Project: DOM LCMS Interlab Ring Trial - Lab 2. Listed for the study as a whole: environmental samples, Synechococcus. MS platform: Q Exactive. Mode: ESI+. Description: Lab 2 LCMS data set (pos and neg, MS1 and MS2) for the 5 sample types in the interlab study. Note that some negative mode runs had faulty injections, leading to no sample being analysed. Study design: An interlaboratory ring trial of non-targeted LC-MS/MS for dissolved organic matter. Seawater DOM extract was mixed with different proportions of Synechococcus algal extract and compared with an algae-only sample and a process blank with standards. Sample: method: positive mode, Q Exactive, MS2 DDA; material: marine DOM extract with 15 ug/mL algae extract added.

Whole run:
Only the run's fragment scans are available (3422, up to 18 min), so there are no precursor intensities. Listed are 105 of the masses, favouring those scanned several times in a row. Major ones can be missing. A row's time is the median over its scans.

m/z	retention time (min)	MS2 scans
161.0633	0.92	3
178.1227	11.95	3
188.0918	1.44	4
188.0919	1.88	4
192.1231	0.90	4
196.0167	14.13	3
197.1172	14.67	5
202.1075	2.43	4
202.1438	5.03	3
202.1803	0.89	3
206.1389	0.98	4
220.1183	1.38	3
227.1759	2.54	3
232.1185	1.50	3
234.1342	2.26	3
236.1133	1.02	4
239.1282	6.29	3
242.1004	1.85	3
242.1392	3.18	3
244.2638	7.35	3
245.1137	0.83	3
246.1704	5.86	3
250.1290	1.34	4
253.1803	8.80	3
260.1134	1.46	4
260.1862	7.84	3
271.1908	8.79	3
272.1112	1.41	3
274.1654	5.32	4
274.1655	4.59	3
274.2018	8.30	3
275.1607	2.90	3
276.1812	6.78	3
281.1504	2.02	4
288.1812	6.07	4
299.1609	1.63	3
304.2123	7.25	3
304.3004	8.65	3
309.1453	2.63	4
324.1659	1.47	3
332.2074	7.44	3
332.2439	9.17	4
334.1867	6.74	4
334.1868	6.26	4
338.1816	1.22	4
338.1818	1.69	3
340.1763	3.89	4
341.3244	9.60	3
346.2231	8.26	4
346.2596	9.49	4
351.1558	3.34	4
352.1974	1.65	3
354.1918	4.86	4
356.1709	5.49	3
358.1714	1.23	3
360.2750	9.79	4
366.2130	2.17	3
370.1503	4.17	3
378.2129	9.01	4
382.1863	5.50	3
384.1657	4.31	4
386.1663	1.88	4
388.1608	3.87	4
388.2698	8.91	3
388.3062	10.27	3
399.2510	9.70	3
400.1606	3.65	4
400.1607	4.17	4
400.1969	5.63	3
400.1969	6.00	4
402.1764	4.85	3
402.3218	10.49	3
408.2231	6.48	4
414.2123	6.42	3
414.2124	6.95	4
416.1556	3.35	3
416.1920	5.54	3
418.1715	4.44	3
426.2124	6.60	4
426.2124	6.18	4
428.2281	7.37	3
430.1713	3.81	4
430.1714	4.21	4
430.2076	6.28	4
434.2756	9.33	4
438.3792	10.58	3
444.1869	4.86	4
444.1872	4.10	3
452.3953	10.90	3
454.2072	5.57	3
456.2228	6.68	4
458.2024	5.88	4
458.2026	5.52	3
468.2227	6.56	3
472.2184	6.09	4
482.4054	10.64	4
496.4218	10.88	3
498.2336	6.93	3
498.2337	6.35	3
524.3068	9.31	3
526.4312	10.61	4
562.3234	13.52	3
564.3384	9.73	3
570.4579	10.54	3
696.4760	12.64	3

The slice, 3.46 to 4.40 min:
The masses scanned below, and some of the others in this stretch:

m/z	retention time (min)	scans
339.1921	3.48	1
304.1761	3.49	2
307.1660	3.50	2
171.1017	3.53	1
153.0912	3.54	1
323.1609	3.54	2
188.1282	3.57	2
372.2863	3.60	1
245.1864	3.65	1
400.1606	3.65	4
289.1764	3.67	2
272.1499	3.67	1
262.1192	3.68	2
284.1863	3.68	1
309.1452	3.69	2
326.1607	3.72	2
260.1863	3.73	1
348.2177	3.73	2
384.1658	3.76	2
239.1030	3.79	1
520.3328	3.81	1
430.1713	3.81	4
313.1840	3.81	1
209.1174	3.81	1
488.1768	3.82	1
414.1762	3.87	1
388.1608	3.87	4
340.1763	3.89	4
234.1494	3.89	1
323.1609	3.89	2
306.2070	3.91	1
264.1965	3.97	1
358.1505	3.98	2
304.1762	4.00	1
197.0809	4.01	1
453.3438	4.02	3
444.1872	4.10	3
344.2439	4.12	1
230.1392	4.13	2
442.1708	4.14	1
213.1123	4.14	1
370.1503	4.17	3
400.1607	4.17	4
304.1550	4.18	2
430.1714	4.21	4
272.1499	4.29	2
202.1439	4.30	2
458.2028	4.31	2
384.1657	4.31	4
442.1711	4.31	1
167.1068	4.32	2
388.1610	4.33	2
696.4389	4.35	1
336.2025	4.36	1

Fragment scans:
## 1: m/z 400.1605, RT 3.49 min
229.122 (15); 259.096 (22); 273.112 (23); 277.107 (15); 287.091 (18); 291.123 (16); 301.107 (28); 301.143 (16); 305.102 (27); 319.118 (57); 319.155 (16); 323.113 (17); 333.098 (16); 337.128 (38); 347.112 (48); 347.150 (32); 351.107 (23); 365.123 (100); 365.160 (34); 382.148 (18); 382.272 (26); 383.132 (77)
Ion C18H26NO9+, likely [M+NH4]+ of C18H22O9; structure open.
Annotated peaks: 229.122: C15H17O2+ (loss of C3H9NO7) | 259.096: C15H15O4+ | 273.112: C16H17O4+ | 277.107: C15H17O5+ (loss of C3H9NO4) | 287.091: C16H15O5+ | 291.123: C16H19O5+ (loss of C2H7NO4) | 301.107: C17H17O5+ | 305.102: C16H17O6+ | 319.118: C17H19O6+ | 323.113: C16H19O7+ (loss of C2H7NO2) | 333.098: C17H17O7+ | 337.128: C17H21O7+ (loss of CH5NO2) | 347.112: C18H19O7+ (loss of 2 H2O + NH3) | 351.107: C17H19O8+ | 365.123: C18H21O8+ (loss of H2O + NH3)

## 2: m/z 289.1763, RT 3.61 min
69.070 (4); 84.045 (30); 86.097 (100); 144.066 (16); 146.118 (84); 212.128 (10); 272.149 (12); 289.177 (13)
Ion C13H25N2O5+, likely [M+H]+ of C13H24N2O5; structure open.
Structure candidates for C13H24N2O5 [M+H]+, most likely first: 0.13 COC(=O)C(N)CCC(=O)NC(CC(C)C)C(=O)OC (in silico) | 0.87 something else
Annotated peaks: 69.070: C5H9+ | 84.045: C4H6NO+ | 86.097: C5H12N+ | 144.066: C6H10NO3+ (loss of C7H15NO2) | 146.118: C7H16NO2+ (loss of C6H9NO3) | 212.128: C11H18NO3+ (loss of C2H7NO2) | 272.149: C13H22NO5+ (loss of NH3) | 289.177: C13H25N2O5+ precursor

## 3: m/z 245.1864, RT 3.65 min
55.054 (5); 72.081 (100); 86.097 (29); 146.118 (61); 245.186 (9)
Ion C12H25N2O3+, likely [M+H]+ of C12H24N2O3; structure open.
Annotated peaks: 55.054: C4H7+ (loss of C8H18N2O3) | 72.081: C4H10N+ (loss of C8H15NO3) | 86.097: C5H12N+ (loss of C7H13NO3) | 146.118: C7H16NO2+ (loss of C5H9NO) | 245.186: C12H25N2O3+ precursor

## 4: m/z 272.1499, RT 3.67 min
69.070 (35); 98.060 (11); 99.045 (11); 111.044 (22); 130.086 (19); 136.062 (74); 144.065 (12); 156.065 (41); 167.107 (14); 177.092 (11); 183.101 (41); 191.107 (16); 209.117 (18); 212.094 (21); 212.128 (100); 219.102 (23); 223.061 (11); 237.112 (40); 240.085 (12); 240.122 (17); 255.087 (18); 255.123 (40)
Comes out with scan 2, and together they fit one molecule, C13H24N2O5, as [M+H]+ there and [M+H-NH3]+ here. So this ion is probably C13H22NO5+.
Annotated peaks: 69.070: C5H9+ | 98.060: C5H8NO+ (loss of C8H14O4) | 99.045: C5H7O2+ (loss of C8H15NO3) | 111.044: C6H7O2+ (loss of C7H15NO3) | 130.086: C6H12NO2+ (loss of C7H10O3) | 144.065: C6H10NO3+ (loss of C7H12O2) | 156.065: C7H10NO3+ (loss of C6H12O2) | 167.107: C10H15O2+ (loss of C3H7NO3) | 177.092: C11H13O2+ | 183.101: C10H15O3+ (loss of C3H7NO2) | 191.107: C12H15O2+ | 209.117: C12H17O3+ (loss of CH5NO2) | 212.128: C11H18NO3+ (loss of C2H4O2) | 219.102: C13H15O3+ (loss of 2 H2O + NH3) | 237.112: C13H17O4+ (loss of H2O + NH3) | 240.122: C12H18NO4+ (loss of CH4O) | 255.123: C13H19O5+ (loss of NH3)

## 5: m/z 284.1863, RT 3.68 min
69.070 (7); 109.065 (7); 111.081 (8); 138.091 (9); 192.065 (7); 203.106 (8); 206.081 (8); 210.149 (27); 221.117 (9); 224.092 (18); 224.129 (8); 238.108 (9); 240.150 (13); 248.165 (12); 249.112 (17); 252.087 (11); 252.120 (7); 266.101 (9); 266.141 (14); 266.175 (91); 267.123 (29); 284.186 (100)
The ion is C15H26NO4+.
Annotated peaks: 69.070: C5H9+ | 109.065: C7H9O+ (loss of C8H17NO3) | 111.081: C7H11O+ (loss of C8H15NO3) | 138.091: C8H12NO+ (loss of C7H14O3) | 203.106: C13H15O2+ | 210.149: C12H20NO2+ (loss of C3H6O2) | 221.117: C13H17O3+ | 248.165: C15H22NO2+ (loss of 2 H2O) | 266.175: C15H24NO3+ (loss of H2O) | 284.186: C15H26NO4+ precursor

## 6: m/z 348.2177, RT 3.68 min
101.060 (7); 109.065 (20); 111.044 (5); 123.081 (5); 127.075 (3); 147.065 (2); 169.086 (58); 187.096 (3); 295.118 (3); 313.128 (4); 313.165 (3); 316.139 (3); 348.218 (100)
Tentative composition C20H30NO4+.
Annotated peaks: 101.060: C5H9O2+ | 109.065: C7H9O+ | 111.044: C6H7O2+ | 127.075: C7H11O2+ | 147.065: C6H11O4+ | 169.086: C9H13O3+ (loss of C11H17NO) | 187.096: C9H15O4+ (loss of C11H15N) | 348.218: C20H30NO4+ precursor

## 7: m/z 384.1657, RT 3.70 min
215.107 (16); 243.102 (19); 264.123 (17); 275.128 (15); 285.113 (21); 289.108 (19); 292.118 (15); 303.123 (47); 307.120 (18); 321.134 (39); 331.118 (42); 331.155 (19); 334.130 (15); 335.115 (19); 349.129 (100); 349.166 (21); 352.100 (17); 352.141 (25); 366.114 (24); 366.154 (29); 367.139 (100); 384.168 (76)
The ion is C18H26NO8+.
Annotated peaks: 215.107: C14H15O2+ (loss of C4H11NO6) | 243.102: C15H15O3+ | 264.123: C14H18NO4+ (loss of C4H8O4) | 275.128: C16H19O4+ (loss of C2H7NO4) | 285.113: C17H17O4+ | 289.108: C16H17O5+ | 292.118: C15H18NO5+ (loss of C3H8O3) | 303.123: C17H19O5+ | 331.118: C18H19O6+ (loss of 2 H2O + NH3) | 334.130: C17H20NO6+ | 349.129: C18H21O7+ (loss of H2O + NH3) | 366.154: C18H24NO7+ (loss of H2O) | 367.139: C18H23O8+ (loss of NH3) | 384.168: C18H26NO8+ precursor

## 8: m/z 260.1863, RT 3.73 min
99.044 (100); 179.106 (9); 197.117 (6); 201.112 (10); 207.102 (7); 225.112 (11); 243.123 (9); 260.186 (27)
The ion is C13H26NO4+.
Structure candidates for C13H26NO4 [M]+, most likely first: 0.08 [4-carboxy-3-(3-methylbutanoyloxy)butyl]-trimethylazanium, CC(C)CC(=O)OC(CC[N+](C)(C)C)CC(=O)O | 0.05 (4-carboxy-3-pentanoyloxybutyl)-trimethylazanium, CCCCC(=O)OC(CC[N+](C)(C)C)CC(=O)O | 0.87 something else
Annotated peaks: 99.044: C5H7O2+ (loss of C8H19NO2) | 179.106: C11H15O2+ | 197.117: C11H17O3+ | 201.112: C10H17O4+ (loss of C3H9N) | 260.186: C13H26NO4+ precursor

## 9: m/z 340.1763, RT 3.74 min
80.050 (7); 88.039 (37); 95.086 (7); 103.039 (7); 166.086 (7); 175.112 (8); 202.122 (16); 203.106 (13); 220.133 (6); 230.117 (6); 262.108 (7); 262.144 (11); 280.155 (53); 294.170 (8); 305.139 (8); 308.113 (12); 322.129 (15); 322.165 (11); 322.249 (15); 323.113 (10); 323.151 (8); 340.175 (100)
Ion C17H26NO6+, likely [M+H]+ of C17H25NO6; structure open.
Annotated peaks: 80.050: C5H6N+ | 88.039: C3H6NO2+ | 95.086: C7H11+ | 103.039: C4H7O3+ | 166.086: C9H12NO2+ (loss of C8H14O4) | 175.112: C12H15O+ (loss of C5H11NO5) | 202.122: C13H16NO+ (loss of C4H10O5) | 203.106: C13H15O2+ (loss of C4H11NO4) | 220.133: C13H18NO2+ (loss of C4H8O4) | 230.117: C14H16NO2+ | 262.108: C14H16NO4+ | 262.144: C15H20NO3+ (loss of C2H6O3) | 280.155: C15H22NO4+ (loss of C2H4O2) | 294.170: C16H24NO4+ (loss of CH2O2) | 305.139: C17H21O5+ (loss of H2O + NH3) | 322.165: C17H24NO5+ (loss of H2O) | 340.175: C17H26NO6+ precursor

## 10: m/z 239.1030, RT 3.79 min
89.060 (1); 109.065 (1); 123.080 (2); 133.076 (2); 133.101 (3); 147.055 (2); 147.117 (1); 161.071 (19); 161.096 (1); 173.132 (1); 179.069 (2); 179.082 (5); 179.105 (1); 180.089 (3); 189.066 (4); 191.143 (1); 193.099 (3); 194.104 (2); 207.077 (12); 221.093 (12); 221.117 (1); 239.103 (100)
Ion C11H15N2O4+, likely [M+H]+ of C11H14N2O4; structure open.
Structure candidates for C11H14N2O4 [M+H]+, most likely first: 0.17 3-[5-(3-methoxy-3-oxopropyl)pyrazin-2-yl]propanoic acid, COC(=O)CCc1cnc(CCC(=O)O)cn1 | 0.83 something else
Annotated peaks: 89.060: C4H9O2+ (loss of C7H6N2O2) | 109.065: C7H9O+ (loss of C4H6N2O3) | 133.076: C8H9N2+ (loss of C3H6O4) | 133.101: C10H13+ (loss of CH2N2O4) | 147.055: C8H7N2O+ (loss of C3H8O3) | 161.071: C9H9N2O+ (loss of C2H6O3) | 179.082: C9H11N2O2+ (loss of C2H4O2) | 180.089: C9H12N2O2+• | 189.066: C10H9N2O2+ | 207.077: C10H11N2O3+ (loss of CH4O) | 239.103: C11H15N2O4+ precursor

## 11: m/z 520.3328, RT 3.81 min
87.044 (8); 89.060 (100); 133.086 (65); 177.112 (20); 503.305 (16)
[M+NH4]+, C22H46O12, OCCOCCOCCOCCOCCOCCOCCOCCOCCOCCOCCO, undecaethylene glycol [level 2].
Annotated peaks: 87.044: C4H7O2+ | 89.060: C4H9O2+ from *CCOCCO | 133.086: C6H13O3+ from *CCOCCOCCO | 177.112: C8H17O4+ from *CCOCCOCCOCCO | 503.305: C22H47O12+ (loss of NH3)

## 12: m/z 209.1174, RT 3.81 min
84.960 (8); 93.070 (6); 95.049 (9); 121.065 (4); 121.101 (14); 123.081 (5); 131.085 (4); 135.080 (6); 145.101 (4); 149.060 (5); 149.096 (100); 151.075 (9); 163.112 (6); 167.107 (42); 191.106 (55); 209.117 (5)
The ion is C12H17O3+.
Annotated peaks: 93.070: C7H9+ (loss of C5H8O3) | 95.049: C6H7O+ (loss of C6H10O2) | 121.065: C8H9O+ (loss of C4H8O2) | 131.085: C10H11+ (loss of C2H6O3) | 135.080: C9H11O+ (loss of C3H6O2) | 145.101: C11H13+ (loss of CH2O2 + H2O) | 149.060: C9H9O2+ (loss of C3H8O) | 149.096: C10H13O+ (loss of C2H4O2) | 151.075: C9H11O2+ (loss of C3H6O) | 163.112: C11H15O+ (loss of CH2O2) | 167.107: C10H15O2+ (loss of C2H2O) | 191.106: C12H15O2+ (loss of H2O) | 209.117: C12H17O3+ precursor

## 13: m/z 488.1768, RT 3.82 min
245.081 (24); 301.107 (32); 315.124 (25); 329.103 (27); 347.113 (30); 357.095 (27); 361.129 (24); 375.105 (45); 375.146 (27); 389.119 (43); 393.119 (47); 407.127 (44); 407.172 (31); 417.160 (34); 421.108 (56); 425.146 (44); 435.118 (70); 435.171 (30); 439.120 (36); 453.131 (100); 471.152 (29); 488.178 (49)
The ion is C21H30NO12+.

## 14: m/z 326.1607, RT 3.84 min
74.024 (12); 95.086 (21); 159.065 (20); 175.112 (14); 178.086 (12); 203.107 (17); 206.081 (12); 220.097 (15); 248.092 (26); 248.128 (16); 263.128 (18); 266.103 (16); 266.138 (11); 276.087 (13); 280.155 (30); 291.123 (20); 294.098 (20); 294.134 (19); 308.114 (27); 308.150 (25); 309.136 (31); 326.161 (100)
The ion is C16H24NO6+.
Annotated peaks: 74.024: C2H4NO2+ | 95.086: C7H11+ | 159.065: C7H11O4+ (loss of C9H13NO2) | 175.112: C12H15O+ (loss of C4H9NO5) | 178.086: C10H12NO2+ (loss of C6H12O4) | 203.107: C13H15O2+ (loss of C3H9NO4) | 206.081: C11H12NO3+ (loss of C5H12O3) | 220.097: C12H14NO3+ (loss of C4H10O3) | 248.092: C13H14NO4+ | 248.128: C14H18NO3+ (loss of C2H6O3) | 263.128: C15H19O4+ (loss of CH5NO2) | 266.103: C13H16NO5+ (loss of C3H8O) | 266.138: C14H20NO4+ (loss of C2H4O2) | 280.155: C15H22NO4+ (loss of CH2O2) | 291.123: C16H19O5+ (loss of H2O + NH3) | 294.134: C15H20NO5+ (loss of CH4O) | 308.150: C16H22NO5+ (loss of H2O) | 326.161: C16H24NO6+ precursor

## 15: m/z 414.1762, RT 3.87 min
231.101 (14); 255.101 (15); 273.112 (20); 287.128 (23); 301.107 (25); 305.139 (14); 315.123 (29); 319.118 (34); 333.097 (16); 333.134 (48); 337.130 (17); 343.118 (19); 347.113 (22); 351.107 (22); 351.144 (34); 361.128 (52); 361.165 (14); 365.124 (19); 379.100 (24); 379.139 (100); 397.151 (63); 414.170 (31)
Ion C19H28NO9+, likely [M+NH4]+ of C19H24O9; structure open.
Annotated peaks: 231.101: C14H15O3+ (loss of C5H13NO6) | 255.101: C16H15O3+ | 273.112: C16H17O4+ | 287.128: C17H19O4+ | 301.107: C17H17O5+ | 305.139: C17H21O5+ (loss of C2H7NO4) | 315.123: C18H19O5+ | 319.118: C17H19O6+ | 333.097: C17H17O7+ | 333.134: C18H21O6+ | 343.118: C19H19O6+ | 347.113: C18H19O7+ | 351.107: C17H19O8+ | 351.144: C18H23O7+ (loss of CH5NO2) | 361.128: C19H21O7+ (loss of 2 H2O + NH3) | 365.124: C18H21O8+ | 379.139: C19H23O8+ (loss of H2O + NH3)

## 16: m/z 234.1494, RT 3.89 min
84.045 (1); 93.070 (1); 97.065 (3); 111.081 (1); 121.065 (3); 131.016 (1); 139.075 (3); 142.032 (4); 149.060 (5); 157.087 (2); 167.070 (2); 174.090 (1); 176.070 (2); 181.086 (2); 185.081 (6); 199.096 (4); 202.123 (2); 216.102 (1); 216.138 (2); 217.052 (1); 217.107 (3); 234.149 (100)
Tentative composition C14H20NO2+.
Annotated peaks: 84.045: C4H6NO+ (loss of C10H14O) | 93.070: C7H9+ (loss of C7H11NO2) | 97.065: C6H9O+ (loss of C8H11NO) | 111.081: C7H11O+ (loss of C7H9NO) | 121.065: C8H9O+ (loss of C6H11NO) | 139.075: C8H11O2+ (loss of C6H9N) | 149.060: C9H9O2+ (loss of C5H11N) | 176.070: C10H10NO2+ (loss of C4H10) | 202.123: C13H16NO+ (loss of CH4O) | 216.138: C14H18NO+ (loss of H2O) | 234.149: C14H20NO2+ precursor

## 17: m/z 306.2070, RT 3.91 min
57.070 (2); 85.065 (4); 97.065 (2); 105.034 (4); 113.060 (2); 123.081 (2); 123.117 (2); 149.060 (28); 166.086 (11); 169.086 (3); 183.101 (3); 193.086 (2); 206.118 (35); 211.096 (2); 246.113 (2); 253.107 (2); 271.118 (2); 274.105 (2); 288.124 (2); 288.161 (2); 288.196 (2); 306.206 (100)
Ion C18H28NO3+, likely [M+H]+ of C18H27NO3; structure open. Likely class: Benzene and substituted derivatives.
Structure candidates for C18H27NO3 [M+H]+, most likely first: 0.20 CC1(C)CC(O)CC(C)(C)N1CCOC(=O)c1ccccc1 (in silico) | 0.80 something else
Annotated peaks: 57.070: C4H9+ | 85.065: C5H9O+ | 97.065: C6H9O+ | 105.034: C7H5O+ | 113.060: C6H9O2+ (loss of C12H19NO) | 123.117: C9H15+ (loss of C9H13NO3) | 149.060: C9H9O2+ (loss of C9H19NO) | 166.086: C9H12NO2+ (loss of C9H16O) | 169.086: C9H13O3+ (loss of C9H15N) | 183.101: C10H15O3+ (loss of C8H13N) | 193.086: C11H13O3+ (loss of C7H15N) | 206.118: C12H16NO2+ (loss of C6H12O) | 288.196: C18H26NO2+ (loss of H2O) | 306.206: C18H28NO3+ precursor

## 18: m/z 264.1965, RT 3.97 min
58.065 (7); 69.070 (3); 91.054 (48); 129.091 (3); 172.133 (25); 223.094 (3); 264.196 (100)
Ion C16H26NO2+, likely [M]+ of C16H26NO2; structure open.
Structure candidates, most likely first: 0.21 COC(=O)CCCCC[N+](C)(C)Cc1ccccc1 as [M]+ (in silico) | 0.09 methyl 6-[benzyl(ethyl)amino]hexanoate, CCN(CCCCCC(=O)OC)Cc1ccccc1 as [M+H]+ | 0.70 something else
Annotated peaks: 58.065: C3H8N+ | 69.070: C5H9+ (loss of C11H17NO2) | 91.054: C7H7+ (loss of C9H19NO2) | 129.091: C7H13O2+ (loss of C9H13N) | 172.133: C9H18NO2+ (loss of C7H8) | 264.196: C16H26NO2+ precursor

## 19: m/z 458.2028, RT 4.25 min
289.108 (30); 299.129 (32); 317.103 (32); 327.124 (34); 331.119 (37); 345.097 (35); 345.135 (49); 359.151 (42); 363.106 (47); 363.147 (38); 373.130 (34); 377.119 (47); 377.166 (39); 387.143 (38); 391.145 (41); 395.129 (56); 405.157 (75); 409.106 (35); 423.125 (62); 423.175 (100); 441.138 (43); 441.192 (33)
Ion C21H32NO10+, likely [M+NH4]+ of C21H28O10; structure open.

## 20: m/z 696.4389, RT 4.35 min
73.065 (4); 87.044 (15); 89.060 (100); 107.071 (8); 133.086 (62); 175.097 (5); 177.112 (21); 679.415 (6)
Likely HO-PEG15-OH, OCCOCCOCCOCCOCCOCCOCCOCCOCCOCCOCCOCCOCCOCCOCCO (C30H62O16, [M+NH4]+).
Structure candidates for C30H62O16 [M+NH4]+, most likely first: 0.88 HO-PEG15-OH, OCCOCCOCCOCCOCCOCCOCCOCCOCCOCCOCCOCCOCCOCCOCCO | 0.12 something else
Annotated peaks: 73.065: C4H9O+ | 87.044: C4H7O2+ | 89.060: C4H9O2+ from *CCOCCO | 107.071: C4H11O3+ from *OCCOCCO | 133.086: C6H13O3+ from *CCOCCOCCO | 175.097: C8H15O4+ | 177.112: C8H17O4+ from *CCOCCOCCOCCO

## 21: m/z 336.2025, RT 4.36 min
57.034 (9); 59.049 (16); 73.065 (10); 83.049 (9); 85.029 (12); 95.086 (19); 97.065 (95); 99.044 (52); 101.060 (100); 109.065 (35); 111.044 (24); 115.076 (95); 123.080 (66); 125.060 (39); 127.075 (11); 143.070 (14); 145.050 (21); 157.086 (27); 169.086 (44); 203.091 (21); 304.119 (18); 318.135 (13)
Ion C15H30NO7+, likely [M+NH4]+ of C15H26O7; structure open.
Annotated peaks: 57.034: C3H5O+ | 59.049: C3H7O+ | 73.065: C4H9O+ | 83.049: C5H7O+ | 85.029: C4H5O2+ | 95.086: C7H11+ | 97.065: C6H9O+ | 99.044: C5H7O2+ | 101.060: C5H9O2+ | 109.065: C7H9O+ | 111.044: C6H7O2+ | 115.076: C6H11O2+ | 125.060: C7H9O2+ | 127.075: C7H11O2+ | 143.070: C7H11O3+ (loss of C8H19NO4) | 145.050: C6H9O4+ (loss of C9H21NO3) | 157.086: C8H13O3+ (loss of C7H17NO4) | 169.086: C9H13O3+ | 203.091: C9H15O5+ (loss of C6H15NO2)

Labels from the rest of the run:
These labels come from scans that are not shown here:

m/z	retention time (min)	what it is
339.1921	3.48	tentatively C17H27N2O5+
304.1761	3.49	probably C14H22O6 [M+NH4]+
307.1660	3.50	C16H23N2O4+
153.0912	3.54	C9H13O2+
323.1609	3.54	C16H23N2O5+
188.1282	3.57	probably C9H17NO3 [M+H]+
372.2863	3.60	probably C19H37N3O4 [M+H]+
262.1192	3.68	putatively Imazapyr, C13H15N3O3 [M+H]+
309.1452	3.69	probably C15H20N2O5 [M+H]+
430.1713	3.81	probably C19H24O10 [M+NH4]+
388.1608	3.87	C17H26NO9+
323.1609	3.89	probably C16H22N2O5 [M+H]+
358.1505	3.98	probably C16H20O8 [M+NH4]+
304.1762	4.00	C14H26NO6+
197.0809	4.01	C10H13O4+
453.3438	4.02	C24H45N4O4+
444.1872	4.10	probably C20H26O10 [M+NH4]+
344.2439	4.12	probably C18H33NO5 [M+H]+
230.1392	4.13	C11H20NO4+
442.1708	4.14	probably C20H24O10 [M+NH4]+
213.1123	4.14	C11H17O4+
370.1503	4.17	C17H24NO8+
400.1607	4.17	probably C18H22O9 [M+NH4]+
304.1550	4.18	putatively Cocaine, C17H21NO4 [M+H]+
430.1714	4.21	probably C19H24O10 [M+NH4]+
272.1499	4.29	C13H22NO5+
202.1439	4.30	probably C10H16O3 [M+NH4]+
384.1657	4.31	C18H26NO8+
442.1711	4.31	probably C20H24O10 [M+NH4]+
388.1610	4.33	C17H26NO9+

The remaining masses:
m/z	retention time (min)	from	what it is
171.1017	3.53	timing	probably [M+H-NH3]+ of the molecule that gives 188.1282 (C9H17NO3)
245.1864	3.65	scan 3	probably C12H24N2O3 [M+H]+
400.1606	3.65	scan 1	probably C18H22O9 [M+NH4]+
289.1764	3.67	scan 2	probably C13H24N2O5 [M+H]+
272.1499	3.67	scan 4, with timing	probably [M+H-NH3]+ of the molecule that gives 289.1764 (C13H24N2O5)
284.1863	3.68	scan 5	C15H26NO4+
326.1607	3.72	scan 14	C16H24NO6+
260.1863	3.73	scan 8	C13H26NO4+
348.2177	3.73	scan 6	tentatively C20H30NO4+
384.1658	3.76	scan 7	C18H26NO8+
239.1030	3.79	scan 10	probably C11H14N2O4 [M+H]+
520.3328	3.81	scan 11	putatively undecaethylene glycol, C22H46O12 [M+NH4]+, usually a lab contaminant
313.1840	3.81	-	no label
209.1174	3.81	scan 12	C12H17O3+
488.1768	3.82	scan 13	probably C21H30NO12+
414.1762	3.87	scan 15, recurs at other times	probably C19H24O9 [M+NH4]+ (perhaps background, or a peak's tail)
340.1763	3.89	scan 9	probably C17H25NO6 [M+H]+
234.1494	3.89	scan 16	tentatively C14H20NO2+
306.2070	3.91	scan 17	probably C18H27NO3 [M+H]+
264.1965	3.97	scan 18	probably C16H26NO2 [M]+
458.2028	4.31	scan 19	probably C21H28O10 [M+NH4]+
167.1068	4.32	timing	probably [M+H-H2O]+ of the molecule that gives 202.1439 (C10H16O3)
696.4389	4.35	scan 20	likely HO-PEG15-OH, C30H62O16 [M+NH4]+, usually a lab contaminant
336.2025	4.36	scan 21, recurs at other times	probably C15H26O7 [M+NH4]+ (perhaps background, or a peak's tail)

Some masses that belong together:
- At 3.57 min, 2 masses probably come from one molecule, C9H17NO3: 188.1282 [M+H]+ and 171.1017 [M+H-NH3]+.
- At 3.67 min, 2 masses probably come from one molecule, C13H24N2O5: 289.1764 [M+H]+ and 272.1499 [M+H-NH3]+.
- At 4.30 min, 2 masses probably come from one molecule, C10H16O3: 202.1439 [M+NH4]+ and 167.1068 [M+H-H2O]+.